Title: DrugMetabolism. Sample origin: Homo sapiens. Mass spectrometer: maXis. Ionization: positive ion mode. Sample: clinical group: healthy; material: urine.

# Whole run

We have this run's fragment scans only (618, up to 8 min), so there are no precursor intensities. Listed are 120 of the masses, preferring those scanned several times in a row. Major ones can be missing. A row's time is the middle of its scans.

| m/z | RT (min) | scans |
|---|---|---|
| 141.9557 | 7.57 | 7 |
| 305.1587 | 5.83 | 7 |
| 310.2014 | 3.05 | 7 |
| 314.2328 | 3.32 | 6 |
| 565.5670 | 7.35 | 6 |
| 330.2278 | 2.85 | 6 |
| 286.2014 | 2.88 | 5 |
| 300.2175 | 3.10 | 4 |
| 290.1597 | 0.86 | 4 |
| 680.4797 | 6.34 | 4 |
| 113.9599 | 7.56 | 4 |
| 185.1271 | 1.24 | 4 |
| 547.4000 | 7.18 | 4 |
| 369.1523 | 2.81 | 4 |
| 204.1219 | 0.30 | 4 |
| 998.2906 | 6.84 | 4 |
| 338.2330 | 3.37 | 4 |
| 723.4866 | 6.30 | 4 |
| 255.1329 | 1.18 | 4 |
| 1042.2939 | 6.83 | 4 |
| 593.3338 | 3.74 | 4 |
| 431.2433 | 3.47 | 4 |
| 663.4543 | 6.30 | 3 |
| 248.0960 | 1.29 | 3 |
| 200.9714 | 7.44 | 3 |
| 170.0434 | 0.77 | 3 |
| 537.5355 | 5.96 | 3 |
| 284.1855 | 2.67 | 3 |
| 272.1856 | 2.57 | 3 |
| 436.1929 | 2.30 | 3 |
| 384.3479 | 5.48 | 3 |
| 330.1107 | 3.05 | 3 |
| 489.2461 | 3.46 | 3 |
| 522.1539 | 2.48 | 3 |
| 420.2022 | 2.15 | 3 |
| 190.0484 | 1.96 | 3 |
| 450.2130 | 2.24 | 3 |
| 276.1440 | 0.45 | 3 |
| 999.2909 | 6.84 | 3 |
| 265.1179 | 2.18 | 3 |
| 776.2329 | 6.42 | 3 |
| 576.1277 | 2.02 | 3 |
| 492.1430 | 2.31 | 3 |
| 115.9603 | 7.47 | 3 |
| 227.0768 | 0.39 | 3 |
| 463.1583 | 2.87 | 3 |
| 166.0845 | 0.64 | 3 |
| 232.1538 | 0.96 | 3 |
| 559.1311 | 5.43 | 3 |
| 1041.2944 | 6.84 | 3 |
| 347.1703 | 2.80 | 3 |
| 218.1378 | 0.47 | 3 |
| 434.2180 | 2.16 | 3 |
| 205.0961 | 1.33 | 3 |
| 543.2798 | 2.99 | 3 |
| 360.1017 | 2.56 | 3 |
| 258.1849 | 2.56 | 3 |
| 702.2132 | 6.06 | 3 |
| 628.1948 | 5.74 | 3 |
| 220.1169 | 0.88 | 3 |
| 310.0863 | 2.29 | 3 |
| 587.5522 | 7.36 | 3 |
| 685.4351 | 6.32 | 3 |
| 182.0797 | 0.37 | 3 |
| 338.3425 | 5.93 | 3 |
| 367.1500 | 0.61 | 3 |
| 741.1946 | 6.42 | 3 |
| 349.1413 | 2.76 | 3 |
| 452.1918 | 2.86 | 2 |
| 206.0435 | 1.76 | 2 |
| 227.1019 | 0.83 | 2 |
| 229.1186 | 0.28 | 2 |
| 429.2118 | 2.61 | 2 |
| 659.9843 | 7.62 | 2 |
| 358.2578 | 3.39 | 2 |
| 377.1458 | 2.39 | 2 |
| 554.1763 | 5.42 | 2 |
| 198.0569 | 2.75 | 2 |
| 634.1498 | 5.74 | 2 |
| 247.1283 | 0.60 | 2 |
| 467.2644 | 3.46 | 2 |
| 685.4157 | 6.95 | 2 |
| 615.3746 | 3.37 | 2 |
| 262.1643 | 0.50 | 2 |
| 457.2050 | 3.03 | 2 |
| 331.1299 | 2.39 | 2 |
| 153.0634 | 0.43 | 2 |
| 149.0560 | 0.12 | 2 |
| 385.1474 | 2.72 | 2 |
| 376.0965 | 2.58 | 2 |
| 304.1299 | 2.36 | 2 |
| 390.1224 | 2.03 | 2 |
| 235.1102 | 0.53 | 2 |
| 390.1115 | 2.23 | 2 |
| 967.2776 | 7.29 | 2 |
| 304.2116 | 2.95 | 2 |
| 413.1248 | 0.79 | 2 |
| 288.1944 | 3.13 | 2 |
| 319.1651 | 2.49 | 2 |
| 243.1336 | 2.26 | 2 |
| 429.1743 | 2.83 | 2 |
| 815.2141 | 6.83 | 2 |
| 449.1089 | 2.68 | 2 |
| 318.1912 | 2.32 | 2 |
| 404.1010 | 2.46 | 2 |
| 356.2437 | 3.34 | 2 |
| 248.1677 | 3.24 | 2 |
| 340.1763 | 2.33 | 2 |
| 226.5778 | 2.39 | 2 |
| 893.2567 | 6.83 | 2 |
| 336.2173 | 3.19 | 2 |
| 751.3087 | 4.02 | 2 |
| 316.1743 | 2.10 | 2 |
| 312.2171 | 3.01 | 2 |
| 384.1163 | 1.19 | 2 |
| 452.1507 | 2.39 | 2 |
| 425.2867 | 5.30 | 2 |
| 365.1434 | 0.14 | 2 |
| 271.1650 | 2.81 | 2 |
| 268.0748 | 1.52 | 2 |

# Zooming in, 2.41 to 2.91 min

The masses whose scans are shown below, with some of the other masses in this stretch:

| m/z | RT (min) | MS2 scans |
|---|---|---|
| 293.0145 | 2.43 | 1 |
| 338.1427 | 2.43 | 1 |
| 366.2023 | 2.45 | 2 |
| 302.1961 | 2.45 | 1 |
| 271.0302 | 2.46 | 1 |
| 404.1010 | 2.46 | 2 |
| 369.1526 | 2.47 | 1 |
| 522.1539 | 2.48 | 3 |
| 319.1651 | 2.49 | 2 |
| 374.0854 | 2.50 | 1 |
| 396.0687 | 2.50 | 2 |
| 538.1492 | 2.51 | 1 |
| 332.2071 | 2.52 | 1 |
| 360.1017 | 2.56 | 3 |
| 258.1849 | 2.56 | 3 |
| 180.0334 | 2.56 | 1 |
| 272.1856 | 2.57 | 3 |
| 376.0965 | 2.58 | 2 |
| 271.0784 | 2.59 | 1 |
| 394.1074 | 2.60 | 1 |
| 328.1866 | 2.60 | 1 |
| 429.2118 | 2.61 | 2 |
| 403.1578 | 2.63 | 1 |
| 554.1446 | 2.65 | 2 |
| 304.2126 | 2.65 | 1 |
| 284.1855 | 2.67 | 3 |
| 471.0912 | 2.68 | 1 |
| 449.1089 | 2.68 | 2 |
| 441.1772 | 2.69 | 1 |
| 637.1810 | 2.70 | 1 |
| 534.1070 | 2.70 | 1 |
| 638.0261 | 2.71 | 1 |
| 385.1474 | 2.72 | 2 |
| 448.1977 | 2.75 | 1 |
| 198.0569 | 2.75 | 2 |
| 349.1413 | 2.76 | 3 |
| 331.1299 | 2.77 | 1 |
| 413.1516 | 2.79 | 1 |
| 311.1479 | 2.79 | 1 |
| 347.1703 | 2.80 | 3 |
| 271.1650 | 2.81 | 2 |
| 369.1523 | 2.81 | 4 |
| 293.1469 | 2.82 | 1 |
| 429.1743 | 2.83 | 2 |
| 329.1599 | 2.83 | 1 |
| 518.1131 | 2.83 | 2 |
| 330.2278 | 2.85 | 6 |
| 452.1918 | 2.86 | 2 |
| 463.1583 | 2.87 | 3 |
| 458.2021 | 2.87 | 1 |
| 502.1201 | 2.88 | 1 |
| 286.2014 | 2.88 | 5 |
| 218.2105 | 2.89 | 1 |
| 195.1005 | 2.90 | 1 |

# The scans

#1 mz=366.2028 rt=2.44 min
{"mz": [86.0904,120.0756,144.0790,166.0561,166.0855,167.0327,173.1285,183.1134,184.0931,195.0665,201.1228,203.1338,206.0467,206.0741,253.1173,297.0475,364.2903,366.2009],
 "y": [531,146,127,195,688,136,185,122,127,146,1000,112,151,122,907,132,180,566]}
Tentatively Leu-Ser-Phe, CC(C)CC(N)C(=O)NC(CO)C(=O)NC(Cc1ccccc1)C(=O)O or a related isomer (C18H27N3O5, [M+H]+). A better scan would help confirm this. Confidence 0.52.
Chance of each structure for C18H27N3O5 [M+H]+:
- Leu-Ser-Phe, CC(C)CC(N)C(=O)NC(CO)C(=O)NC(Cc1ccccc1)C(=O)O, p=0.29
- Ile-Ser-Phe, CCC(C)C(N)C(=O)NC(CO)C(=O)NC(Cc1ccccc1)C(=O)O, p=0.09
- not listed, p=0.62
Fragment ions:
- 120.0756: C3H10N3O2+
- 144.0790: C10H10N+
- 166.0855: C9H12NO2+
- 167.0327: C8H7O4+
- 173.1285: C8H17N2O2+
- 183.1134: C9H15N2O2+
- 184.0931: C4H14N3O5+
- 201.1228: C9H17N2O3+
- 206.0741: C6H12N3O5+
- 253.1173: C12H17N2O4+
- 366.2009: C18H28N3O5+ (precursor)

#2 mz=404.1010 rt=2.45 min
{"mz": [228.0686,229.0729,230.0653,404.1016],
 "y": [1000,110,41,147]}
Mass differences fit C6H8O6 to 228.0686. Ranked ion formulas (unconfirmed): C16H22NO9S+, score 0.52.

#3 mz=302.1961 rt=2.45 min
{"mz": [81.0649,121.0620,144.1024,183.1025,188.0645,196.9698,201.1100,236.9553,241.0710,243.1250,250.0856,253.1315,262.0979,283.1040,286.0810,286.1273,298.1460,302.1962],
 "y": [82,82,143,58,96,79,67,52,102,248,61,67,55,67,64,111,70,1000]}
Ion formula C15H28NO5+; adduct and structure open. A better scan would help confirm this.

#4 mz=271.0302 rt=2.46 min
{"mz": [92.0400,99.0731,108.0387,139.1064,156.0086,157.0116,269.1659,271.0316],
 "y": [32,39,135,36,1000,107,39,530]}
[M+H]+ of C9H10N4O2S2, probably sulfamethizole, Cc1nnc(NS(=O)(=O)c2ccc(N)cc2)s1. Confidence 0.90. Class: Benzene and substituted derivatives.
Chance of each structure for C9H10N4O2S2 [M+H]+:
- sulfamethizole, Cc1nnc(NS(=O)(=O)c2ccc(N)cc2)s1, p=0.90
- not listed, p=0.10

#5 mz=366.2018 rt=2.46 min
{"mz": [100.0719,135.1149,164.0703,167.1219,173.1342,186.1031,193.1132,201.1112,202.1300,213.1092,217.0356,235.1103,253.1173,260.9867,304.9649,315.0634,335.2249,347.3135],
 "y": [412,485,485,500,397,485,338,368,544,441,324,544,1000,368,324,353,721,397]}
Ion formula C18H28N3O5+; adduct and structure open. A better scan would help confirm this.

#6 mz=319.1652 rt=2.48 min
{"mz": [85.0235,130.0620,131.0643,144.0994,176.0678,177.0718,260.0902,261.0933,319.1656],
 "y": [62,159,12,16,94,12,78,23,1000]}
Ion C17H23N2O4+, likely [M+H]+ of C17H22N2O4; structure open. Confidence 0.76.
Chance of each structure for C17H22N2O4 [M+H]+:
- C[N+](C)(C)CC(CC(=O)[O-])OC(=O)Cc1c[nH]c2ccccc12, p=0.49
- not listed, p=0.51
Fragment ions:
- 260.0902: C14H14NO4+
- 319.1656: C17H23N2O4+ (precursor)

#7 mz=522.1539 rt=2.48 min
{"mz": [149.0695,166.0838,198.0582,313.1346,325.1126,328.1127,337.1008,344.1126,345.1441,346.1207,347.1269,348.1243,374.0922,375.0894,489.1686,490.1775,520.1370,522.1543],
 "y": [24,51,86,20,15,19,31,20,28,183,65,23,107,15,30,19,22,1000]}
Ion formula probably C23H28N3O9S+. Confidence 0.70.
Fragment ions:
- 149.0695: C8H9N2O+
- 166.0838: C9H12NO2+
- 346.1207: C17H20N3O3S+
- 375.0894: C19H19O6S+
- 490.1775: C23H28N3O9+
- 522.1543: C23H28N3O9S+ (precursor)

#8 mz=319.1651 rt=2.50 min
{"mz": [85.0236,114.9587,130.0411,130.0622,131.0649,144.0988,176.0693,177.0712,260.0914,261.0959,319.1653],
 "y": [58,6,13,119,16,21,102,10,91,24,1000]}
Ion C17H23N2O4+, likely [M+H]+ of C17H22N2O4; structure open. Confidence 0.76.
Chance of each structure for C17H22N2O4 [M+H]+:
- C[N+](C)(C)CC(CC(=O)[O-])OC(=O)Cc1c[nH]c2ccccc12, p=0.49
- not listed, p=0.51
Fragment ions:
- 176.0693: C10H10NO2+
- 260.0914: C14H14NO4+
- 319.1653: C17H23N2O4+ (precursor)

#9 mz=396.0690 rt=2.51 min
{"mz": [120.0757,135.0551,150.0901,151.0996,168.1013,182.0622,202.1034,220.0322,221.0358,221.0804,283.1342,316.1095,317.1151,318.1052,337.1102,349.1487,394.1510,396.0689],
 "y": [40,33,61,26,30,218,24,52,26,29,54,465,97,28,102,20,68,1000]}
Ion C16H18N3O5S2+, likely [M+H]+ of C16H17N3O5S2; structure open. Confidence 0.80.
Chance of each structure for C16H17N3O5S2 [M+H]+:
- COc1c(C)cnc(CSc2nc3ccc(OS(=O)(=O)O)cc3[nH]2)c1C (in silico), p=0.18
- not listed, p=0.82
Fragment ions:
- 120.0757: C3H10N3O2+
- 135.0551: C7H7N2O+
- 150.0901: C9H12NO+
- 168.1013: C9H14NO2+
- 182.0622: C9H12NOS+
- 221.0804: C12H13O4+
- 316.1095: C16H18N3O2S+
- 318.1052: C15H16N3O5+
- 396.0689: C16H18N3O5S2+ (precursor)

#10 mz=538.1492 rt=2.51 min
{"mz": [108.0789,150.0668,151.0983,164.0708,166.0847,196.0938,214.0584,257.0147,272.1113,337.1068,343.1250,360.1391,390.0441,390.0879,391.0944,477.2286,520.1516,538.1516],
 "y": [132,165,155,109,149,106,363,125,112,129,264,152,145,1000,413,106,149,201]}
Tentatively COc1ccc2nc(S(=O)Cc3ncc(COC4OC(C(=O)O)C(O)C(O)C4O)c(OC)c3C)[nH]c2c1 or a related isomer (C23H27N3O10S, [M+H]+). Confidence 0.53. Class: Benzimidazoles. A better scan would help confirm this.
Fragment ions:
- 108.0789: C7H10N+
- 164.0708: C9H10NO2+
- 166.0847: C9H12NO2+
- 214.0584: C11H8N3O2+
- 538.1516: C23H28N3O10S+ (precursor)

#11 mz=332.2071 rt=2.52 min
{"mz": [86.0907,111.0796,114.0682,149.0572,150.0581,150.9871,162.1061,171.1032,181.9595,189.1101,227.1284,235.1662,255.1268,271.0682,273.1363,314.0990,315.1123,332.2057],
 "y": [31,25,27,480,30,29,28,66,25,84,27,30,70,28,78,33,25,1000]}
Ion formula probably C16H30NO6+. A better scan would help confirm this.

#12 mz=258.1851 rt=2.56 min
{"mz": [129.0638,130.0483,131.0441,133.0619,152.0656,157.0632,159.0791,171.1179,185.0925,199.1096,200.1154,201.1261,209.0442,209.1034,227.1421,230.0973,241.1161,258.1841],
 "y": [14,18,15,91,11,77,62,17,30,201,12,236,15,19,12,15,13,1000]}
Ion formula C17H24NO+; adduct and structure open. A better scan would help confirm this. Confidence 0.94.
Fragment ions:
- 157.0632: C11H9O+
- 159.0791: C11H11O+
- 171.1179: C13H15+
- 199.1096: C14H15O+
- 201.1261: C14H17O+
- 227.1421: C16H19O+
- 258.1841: C17H24NO+ (precursor)

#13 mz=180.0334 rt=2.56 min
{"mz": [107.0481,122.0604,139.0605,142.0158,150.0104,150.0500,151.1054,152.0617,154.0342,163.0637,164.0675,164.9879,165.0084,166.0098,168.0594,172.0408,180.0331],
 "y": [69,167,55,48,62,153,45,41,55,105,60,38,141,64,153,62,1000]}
Ion formula probably C5H10NO4S+. Possibly formed in the source.

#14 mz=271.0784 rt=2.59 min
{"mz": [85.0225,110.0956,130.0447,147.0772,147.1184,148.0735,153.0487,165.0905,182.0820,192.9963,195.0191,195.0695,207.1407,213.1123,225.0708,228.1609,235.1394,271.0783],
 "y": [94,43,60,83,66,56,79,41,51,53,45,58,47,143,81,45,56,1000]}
Ion formula C10H16NaO7+; adduct and structure open. A better scan would help confirm this.

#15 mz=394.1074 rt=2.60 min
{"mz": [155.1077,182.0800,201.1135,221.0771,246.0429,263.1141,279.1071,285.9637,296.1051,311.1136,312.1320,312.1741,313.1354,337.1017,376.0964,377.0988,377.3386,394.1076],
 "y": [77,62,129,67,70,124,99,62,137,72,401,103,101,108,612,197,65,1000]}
Ion formula probably C17H20N3O6S+. Another ion of the same compound would help confirm this. Confidence 0.62.
Fragment ions:
- 182.0800: C9H12NO3+
- 221.0771: C7H13N2O6+
- 246.0429: C9H12NO5S+
- 296.1051: C13H18N3O3S+
- 312.1320: C17H18N3O3+
- 376.0964: C17H18N3O5S+
- 394.1076: C17H20N3O6S+ (precursor)

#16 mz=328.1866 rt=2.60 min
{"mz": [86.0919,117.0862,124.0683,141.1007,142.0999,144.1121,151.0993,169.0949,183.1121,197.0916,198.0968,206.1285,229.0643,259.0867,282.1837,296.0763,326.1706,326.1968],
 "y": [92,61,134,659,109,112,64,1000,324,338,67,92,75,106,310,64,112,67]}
Ion C15H26N3O5+, likely [M+H]+ of C15H25N3O5; structure open. Confidence 0.79. Class: Carboxylic acids and derivatives.
Fragment ions:
- 141.1007: C7H13N2O+
- 144.1121: C6H14N3O+
- 169.0949: C8H13N2O2+
- 183.1121: C9H15N2O2+
- 197.0916: C9H13N2O3+
- 206.1285: C11H16N3O+

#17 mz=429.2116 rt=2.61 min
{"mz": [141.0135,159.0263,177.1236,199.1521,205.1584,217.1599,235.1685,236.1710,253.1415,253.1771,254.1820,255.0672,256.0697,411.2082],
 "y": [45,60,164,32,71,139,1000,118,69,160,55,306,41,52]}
Ion formula probably C21H33O9+. Confidence 0.50.
Fragment ions:
- 205.1584: C14H21O+
- 217.1599: C15H21O+
- 235.1685: C15H23O2+
- 253.1415: C14H21O4+
- 253.1771: C15H25O3+
- 255.0672: C8H15O9+

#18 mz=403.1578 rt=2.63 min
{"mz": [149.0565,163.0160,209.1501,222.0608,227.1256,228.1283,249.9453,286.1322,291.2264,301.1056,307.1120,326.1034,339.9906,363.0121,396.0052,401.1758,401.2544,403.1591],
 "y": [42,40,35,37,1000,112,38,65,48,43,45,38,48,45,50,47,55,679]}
Ion formula C16H28NaO10+; adduct and structure open. A better scan would help confirm this. Confidence 0.93.
Fragment ions:
- 149.0565: C7H10NaO2+
- 403.1591: C16H28NaO10+ (precursor)

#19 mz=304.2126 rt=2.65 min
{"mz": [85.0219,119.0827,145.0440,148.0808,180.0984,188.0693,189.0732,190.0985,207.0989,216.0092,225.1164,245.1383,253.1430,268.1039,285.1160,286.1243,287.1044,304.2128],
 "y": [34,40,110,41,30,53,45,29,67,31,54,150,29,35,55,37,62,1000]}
Ion formula probably C15H30NO5+. A better scan would help confirm this.

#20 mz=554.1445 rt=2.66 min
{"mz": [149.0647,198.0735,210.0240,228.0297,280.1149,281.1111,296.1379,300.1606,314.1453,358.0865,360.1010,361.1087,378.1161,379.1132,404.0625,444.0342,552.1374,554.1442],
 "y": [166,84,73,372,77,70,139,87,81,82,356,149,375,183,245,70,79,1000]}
Ion C23H28N3O11S+, likely [M+H]+ of C23H27N3O11S; structure open. Confidence 0.71. Class: Benzimidazoles. A better scan would help confirm this.
Fragment ions:
- 198.0735: C9H12NO4+
- 210.0240: C5H8NO8+
- 296.1379: C17H18N3O2+

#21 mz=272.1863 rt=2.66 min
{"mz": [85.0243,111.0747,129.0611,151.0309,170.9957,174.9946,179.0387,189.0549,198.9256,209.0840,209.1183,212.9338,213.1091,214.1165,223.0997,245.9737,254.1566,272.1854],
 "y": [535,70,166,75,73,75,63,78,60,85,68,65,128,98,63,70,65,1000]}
Ion formula C14H26NO4+; adduct and structure open. A better scan would help confirm this.

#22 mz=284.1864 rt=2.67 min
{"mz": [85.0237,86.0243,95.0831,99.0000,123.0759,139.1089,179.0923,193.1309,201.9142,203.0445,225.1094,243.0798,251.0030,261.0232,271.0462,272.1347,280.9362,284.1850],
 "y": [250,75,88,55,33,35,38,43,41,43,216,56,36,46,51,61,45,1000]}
Ion formula probably C15H26NO4+. A better scan would help confirm this.

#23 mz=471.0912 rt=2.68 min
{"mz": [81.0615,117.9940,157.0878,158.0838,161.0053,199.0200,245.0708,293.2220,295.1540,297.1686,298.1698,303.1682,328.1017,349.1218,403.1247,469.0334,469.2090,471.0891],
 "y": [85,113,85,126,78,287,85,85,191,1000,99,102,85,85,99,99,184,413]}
Ion formula C21H20NaO11+; adduct and structure open. Another ion of the same compound would help confirm this. Some main peaks are unassigned, so the spectrum may be mixed.

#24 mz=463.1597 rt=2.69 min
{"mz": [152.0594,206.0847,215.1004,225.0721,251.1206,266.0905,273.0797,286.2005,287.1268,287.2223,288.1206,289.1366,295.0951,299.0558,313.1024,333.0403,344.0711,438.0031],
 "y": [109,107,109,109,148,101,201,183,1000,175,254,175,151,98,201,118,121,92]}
Ion formula probably C21H28NaO10+. A better scan would help confirm this. Confidence 0.67.
Fragment ions:
- 225.0721: C9H14NaO5+
- 273.0797: C8H17O10+

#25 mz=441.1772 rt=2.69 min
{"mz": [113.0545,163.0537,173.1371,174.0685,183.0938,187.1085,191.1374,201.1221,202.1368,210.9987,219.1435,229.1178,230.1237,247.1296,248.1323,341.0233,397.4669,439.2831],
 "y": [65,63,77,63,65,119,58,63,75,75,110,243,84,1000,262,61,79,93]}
Ion C21H29O10+, likely [M+H]+ of C21H28O10; structure open. A better scan would help confirm this. Confidence 0.83.
Fragment ions:
- 163.0537: C13H7+
- 247.1296: C15H19O3+

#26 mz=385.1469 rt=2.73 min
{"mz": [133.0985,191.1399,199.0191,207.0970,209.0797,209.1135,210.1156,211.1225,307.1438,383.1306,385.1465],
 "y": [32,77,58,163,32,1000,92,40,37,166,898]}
Ion formula probably C16H26NaO9+. Confidence 0.55.
Fragment ions:
- 191.1399: C11H20NaO+
- 199.0191: C6H8NaO6+
- 207.0970: C10H16NaO3+
- 209.1135: C10H18NaO3+
- 385.1465: C16H26NaO9+ (precursor)

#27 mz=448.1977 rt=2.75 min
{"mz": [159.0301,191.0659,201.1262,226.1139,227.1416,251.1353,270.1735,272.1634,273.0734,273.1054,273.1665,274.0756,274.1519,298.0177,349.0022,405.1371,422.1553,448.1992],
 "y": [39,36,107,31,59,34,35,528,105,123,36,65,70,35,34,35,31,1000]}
Ion C23H30NO8+, likely [M+H]+ of C23H29NO8; structure open. A better scan would help confirm this. Confidence 0.85.
Fragment ions:
- 201.1262: C14H17O+
- 227.1416: C16H19O+
- 272.1634: C17H22NO2+
- 273.0734: C15H13O5+
- 448.1992: C23H30NO8+ (precursor)

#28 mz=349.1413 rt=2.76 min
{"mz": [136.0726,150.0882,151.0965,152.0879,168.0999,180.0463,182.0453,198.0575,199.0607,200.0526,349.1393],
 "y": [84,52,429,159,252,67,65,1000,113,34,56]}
Ion formula probably C20H22NaO4+. Another ion of the same compound would help confirm this. Some main peaks are unassigned, so the spectrum may be mixed.

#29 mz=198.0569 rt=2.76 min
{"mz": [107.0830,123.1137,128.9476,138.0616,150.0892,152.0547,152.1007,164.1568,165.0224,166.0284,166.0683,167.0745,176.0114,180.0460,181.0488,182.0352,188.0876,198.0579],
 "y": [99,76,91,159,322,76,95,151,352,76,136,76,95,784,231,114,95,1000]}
Ion formula probably C9H12NO2S+. Confidence 0.50.
Fragment ions:
- 150.0892: C9H12NO+
- 180.0460: C9H10NOS+
- 198.0579: C9H12NO2S+ (precursor)

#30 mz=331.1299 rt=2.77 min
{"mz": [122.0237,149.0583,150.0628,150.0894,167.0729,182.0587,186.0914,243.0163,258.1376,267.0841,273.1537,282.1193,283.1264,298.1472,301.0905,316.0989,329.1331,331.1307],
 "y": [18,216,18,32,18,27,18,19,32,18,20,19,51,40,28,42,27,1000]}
Tentatively Ufiprazole, COc1ccc2nc(SCc3ncc(C)c(OC)c3C)[nH]c2c1 or a related isomer (C17H19N3O2S, [M+H]+). The selected precursor is its M+1 isotope peak. Confidence 0.56.

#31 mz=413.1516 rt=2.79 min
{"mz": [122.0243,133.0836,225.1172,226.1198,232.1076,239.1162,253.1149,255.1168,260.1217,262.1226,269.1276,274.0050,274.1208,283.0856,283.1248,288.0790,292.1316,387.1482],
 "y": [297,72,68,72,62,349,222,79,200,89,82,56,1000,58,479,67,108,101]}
Ranked ion formulas (unconfirmed): C22H25N2O4S+, score 0.31.

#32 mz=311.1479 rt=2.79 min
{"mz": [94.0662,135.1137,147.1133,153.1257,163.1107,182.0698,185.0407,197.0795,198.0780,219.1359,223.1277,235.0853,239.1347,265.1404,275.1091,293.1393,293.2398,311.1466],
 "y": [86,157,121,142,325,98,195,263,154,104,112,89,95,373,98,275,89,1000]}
Ion formula C16H23O6+; adduct and structure open. A better scan would help confirm this.

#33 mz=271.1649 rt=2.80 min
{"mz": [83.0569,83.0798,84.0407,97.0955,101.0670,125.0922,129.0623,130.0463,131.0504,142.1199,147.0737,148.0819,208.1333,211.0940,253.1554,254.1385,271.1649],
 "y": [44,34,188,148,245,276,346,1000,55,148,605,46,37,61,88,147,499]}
Ion formula C13H23N2O4+; adduct and structure open. A better scan would help confirm this. Some main peaks are unassigned, so the spectrum may be mixed.

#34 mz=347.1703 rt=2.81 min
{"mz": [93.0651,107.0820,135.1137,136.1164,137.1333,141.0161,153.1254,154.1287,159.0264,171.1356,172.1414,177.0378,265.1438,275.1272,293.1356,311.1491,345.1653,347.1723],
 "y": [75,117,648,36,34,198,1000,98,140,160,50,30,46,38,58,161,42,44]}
Ion C16H27O8+, likely [M+H]+ of C16H26O8; structure open. Confidence 0.72.
Fragment ions:
- 141.0161: C6H5O4+
- 153.1254: C10H17O+
- 159.0264: C6H7O5+
- 171.1356: C10H19O2+
- 265.1438: C15H21O4+
- 293.1356: C16H21O5+
- 311.1491: C16H23O6+

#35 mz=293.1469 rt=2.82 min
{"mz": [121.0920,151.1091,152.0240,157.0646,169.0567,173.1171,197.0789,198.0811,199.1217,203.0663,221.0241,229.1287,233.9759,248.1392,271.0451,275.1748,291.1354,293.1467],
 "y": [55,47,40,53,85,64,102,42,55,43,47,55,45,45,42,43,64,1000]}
Ion C13H22N2NaO4+, likely [M+Na]+ of C13H22N2O4; structure open. A better scan would help confirm this. Confidence 0.70.
Fragment ions:
- 151.1091: C8H16NaO+
- 157.0646: C11H9O+
- 169.0567: C5H10N2NaO3+
- 173.1171: C9H17O3+
- 203.0663: C10H12NaO3+
- 229.1287: C12H18N2NaO+
- 293.1467: C13H22N2NaO4+ (precursor)

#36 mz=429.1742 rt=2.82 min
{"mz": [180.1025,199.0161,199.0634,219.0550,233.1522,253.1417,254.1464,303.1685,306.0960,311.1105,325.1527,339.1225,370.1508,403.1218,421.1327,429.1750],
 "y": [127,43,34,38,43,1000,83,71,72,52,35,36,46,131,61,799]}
Ion formula C18H30NaO10+; adduct and structure open. A better scan would help confirm this. Confidence 0.95.

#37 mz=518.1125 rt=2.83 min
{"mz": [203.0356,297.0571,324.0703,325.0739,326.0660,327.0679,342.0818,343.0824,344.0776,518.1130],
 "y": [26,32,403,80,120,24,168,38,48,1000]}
Tentatively 1-hydroxymidazolam beta-glucuronide, O=C(O)C1OC(OCc2ncc3n2-c2ccc(Cl)cc2C(c2ccccc2F)=NC3)C(O)C(O)C1O or a related isomer (C24H21ClFN3O7, [M+H]+). Confidence 0.67.

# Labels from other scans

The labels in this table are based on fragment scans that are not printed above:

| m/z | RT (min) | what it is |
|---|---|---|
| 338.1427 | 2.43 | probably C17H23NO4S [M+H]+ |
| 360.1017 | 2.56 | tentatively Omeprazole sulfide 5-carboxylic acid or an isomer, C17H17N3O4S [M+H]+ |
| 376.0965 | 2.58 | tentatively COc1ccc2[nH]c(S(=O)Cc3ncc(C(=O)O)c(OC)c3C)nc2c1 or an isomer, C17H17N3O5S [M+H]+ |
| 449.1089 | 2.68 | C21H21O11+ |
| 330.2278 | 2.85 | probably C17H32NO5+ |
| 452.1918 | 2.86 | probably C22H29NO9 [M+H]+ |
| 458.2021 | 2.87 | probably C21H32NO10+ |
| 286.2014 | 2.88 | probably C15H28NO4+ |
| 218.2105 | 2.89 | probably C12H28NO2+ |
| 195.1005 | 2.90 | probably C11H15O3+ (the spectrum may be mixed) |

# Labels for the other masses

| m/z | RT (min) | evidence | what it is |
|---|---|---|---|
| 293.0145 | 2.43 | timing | probably [M+Na]+ of the molecule that gives 271.0302 (likely sulfamethizole), often an added standard |
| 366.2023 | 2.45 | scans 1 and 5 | tentatively Leu-Ser-Phe or an isomer, C18H27N3O5 [M+H]+ |
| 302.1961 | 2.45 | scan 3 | probably C15H28NO5+ |
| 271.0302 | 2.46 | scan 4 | likely sulfamethizole, C9H10N4O2S2 [M+H]+, often an added standard |
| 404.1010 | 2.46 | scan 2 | unknown |
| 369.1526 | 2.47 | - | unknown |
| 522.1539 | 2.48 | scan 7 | tentatively C23H28N3O9S+ |
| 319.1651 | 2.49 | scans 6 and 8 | probably C17H22N2O4 [M+H]+ |
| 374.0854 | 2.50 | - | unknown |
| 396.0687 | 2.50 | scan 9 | probably C16H17N3O5S2 [M+H]+ |
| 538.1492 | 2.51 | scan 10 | tentatively COc1ccc2nc(S(=O)Cc3ncc(COC4OC(C(=O)O)C(O)C(O)C4O)c(OC)c3C)[nH]c2c1 or an isomer, C23H27N3O10S [M+H]+ |
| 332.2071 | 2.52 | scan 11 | tentatively C16H30NO6+ |
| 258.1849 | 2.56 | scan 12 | probably C17H24NO+ |
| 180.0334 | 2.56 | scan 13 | tentatively C5H10NO4S+ |
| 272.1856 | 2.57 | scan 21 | probably C14H26NO4+ |
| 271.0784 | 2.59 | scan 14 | probably C10H16NaO7+ |
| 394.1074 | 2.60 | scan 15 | tentatively C17H20N3O6S+ |
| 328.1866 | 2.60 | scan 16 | probably C15H25N3O5 [M+H]+ |
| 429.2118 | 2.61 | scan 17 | tentatively C21H33O9+ |
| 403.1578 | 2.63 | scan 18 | probably C16H28NaO10+ |
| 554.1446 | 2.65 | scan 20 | probably C23H27N3O11S [M+H]+ |
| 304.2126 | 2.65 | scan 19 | tentatively C15H30NO5+ |
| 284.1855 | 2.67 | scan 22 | tentatively C15H26NO4+ |
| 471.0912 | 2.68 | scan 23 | probably C21H20NaO11+ (the spectrum may be mixed) |
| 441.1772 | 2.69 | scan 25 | probably C21H28O10 [M+H]+ |
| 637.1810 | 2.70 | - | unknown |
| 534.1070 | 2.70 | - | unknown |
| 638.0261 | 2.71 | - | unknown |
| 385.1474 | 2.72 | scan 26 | tentatively C16H26NaO9+ |
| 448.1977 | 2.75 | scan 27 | probably C23H29NO8 [M+H]+ |
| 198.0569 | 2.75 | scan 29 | tentatively C9H12NO2S+ |
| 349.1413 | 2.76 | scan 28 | tentatively C20H22NaO4+ (the spectrum may be mixed) |
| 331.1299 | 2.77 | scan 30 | perhaps an isotope peak of C17H20N3O2S+ |
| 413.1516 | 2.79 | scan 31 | unknown |
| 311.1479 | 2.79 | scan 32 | probably C16H23O6+ |
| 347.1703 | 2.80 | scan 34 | probably C16H26O8 [M+H]+ |
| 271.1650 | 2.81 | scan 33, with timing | probably [M+H]+ of the molecule that gives 293.1469 (C13H22N2O4) |
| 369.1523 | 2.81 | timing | probably [M+Na]+ of the molecule that gives 347.1703 (C16H26O8) |
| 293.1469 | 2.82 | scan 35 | probably C13H22N2O4 [M+Na]+ |
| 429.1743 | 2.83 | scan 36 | probably C18H30NaO10+ |
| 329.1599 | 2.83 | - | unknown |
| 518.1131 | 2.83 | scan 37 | tentatively 1-hydroxymidazolam beta-glucuronide or an isomer, C24H21ClFN3O7 [M+H]+ |
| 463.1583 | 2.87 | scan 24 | tentatively C21H28NaO10+ |
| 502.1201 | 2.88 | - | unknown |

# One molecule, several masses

- At 2.46 min, 2 masses probably come from one molecule, likely sulfamethizole (C9H10N4O2S2), often an added standard: 271.0302 [M+H]+ and 293.0145 [M+Na]+.
- At 2.80 min, 2 masses probably come from one molecule, C16H26O8: 347.1703 [M+H]+ and 369.1523 [M+Na]+.
- At 2.82 min, 2 masses probably come from one molecule, C13H22N2O4: 293.1469 [M+Na]+ and 271.1650 [M+H]+.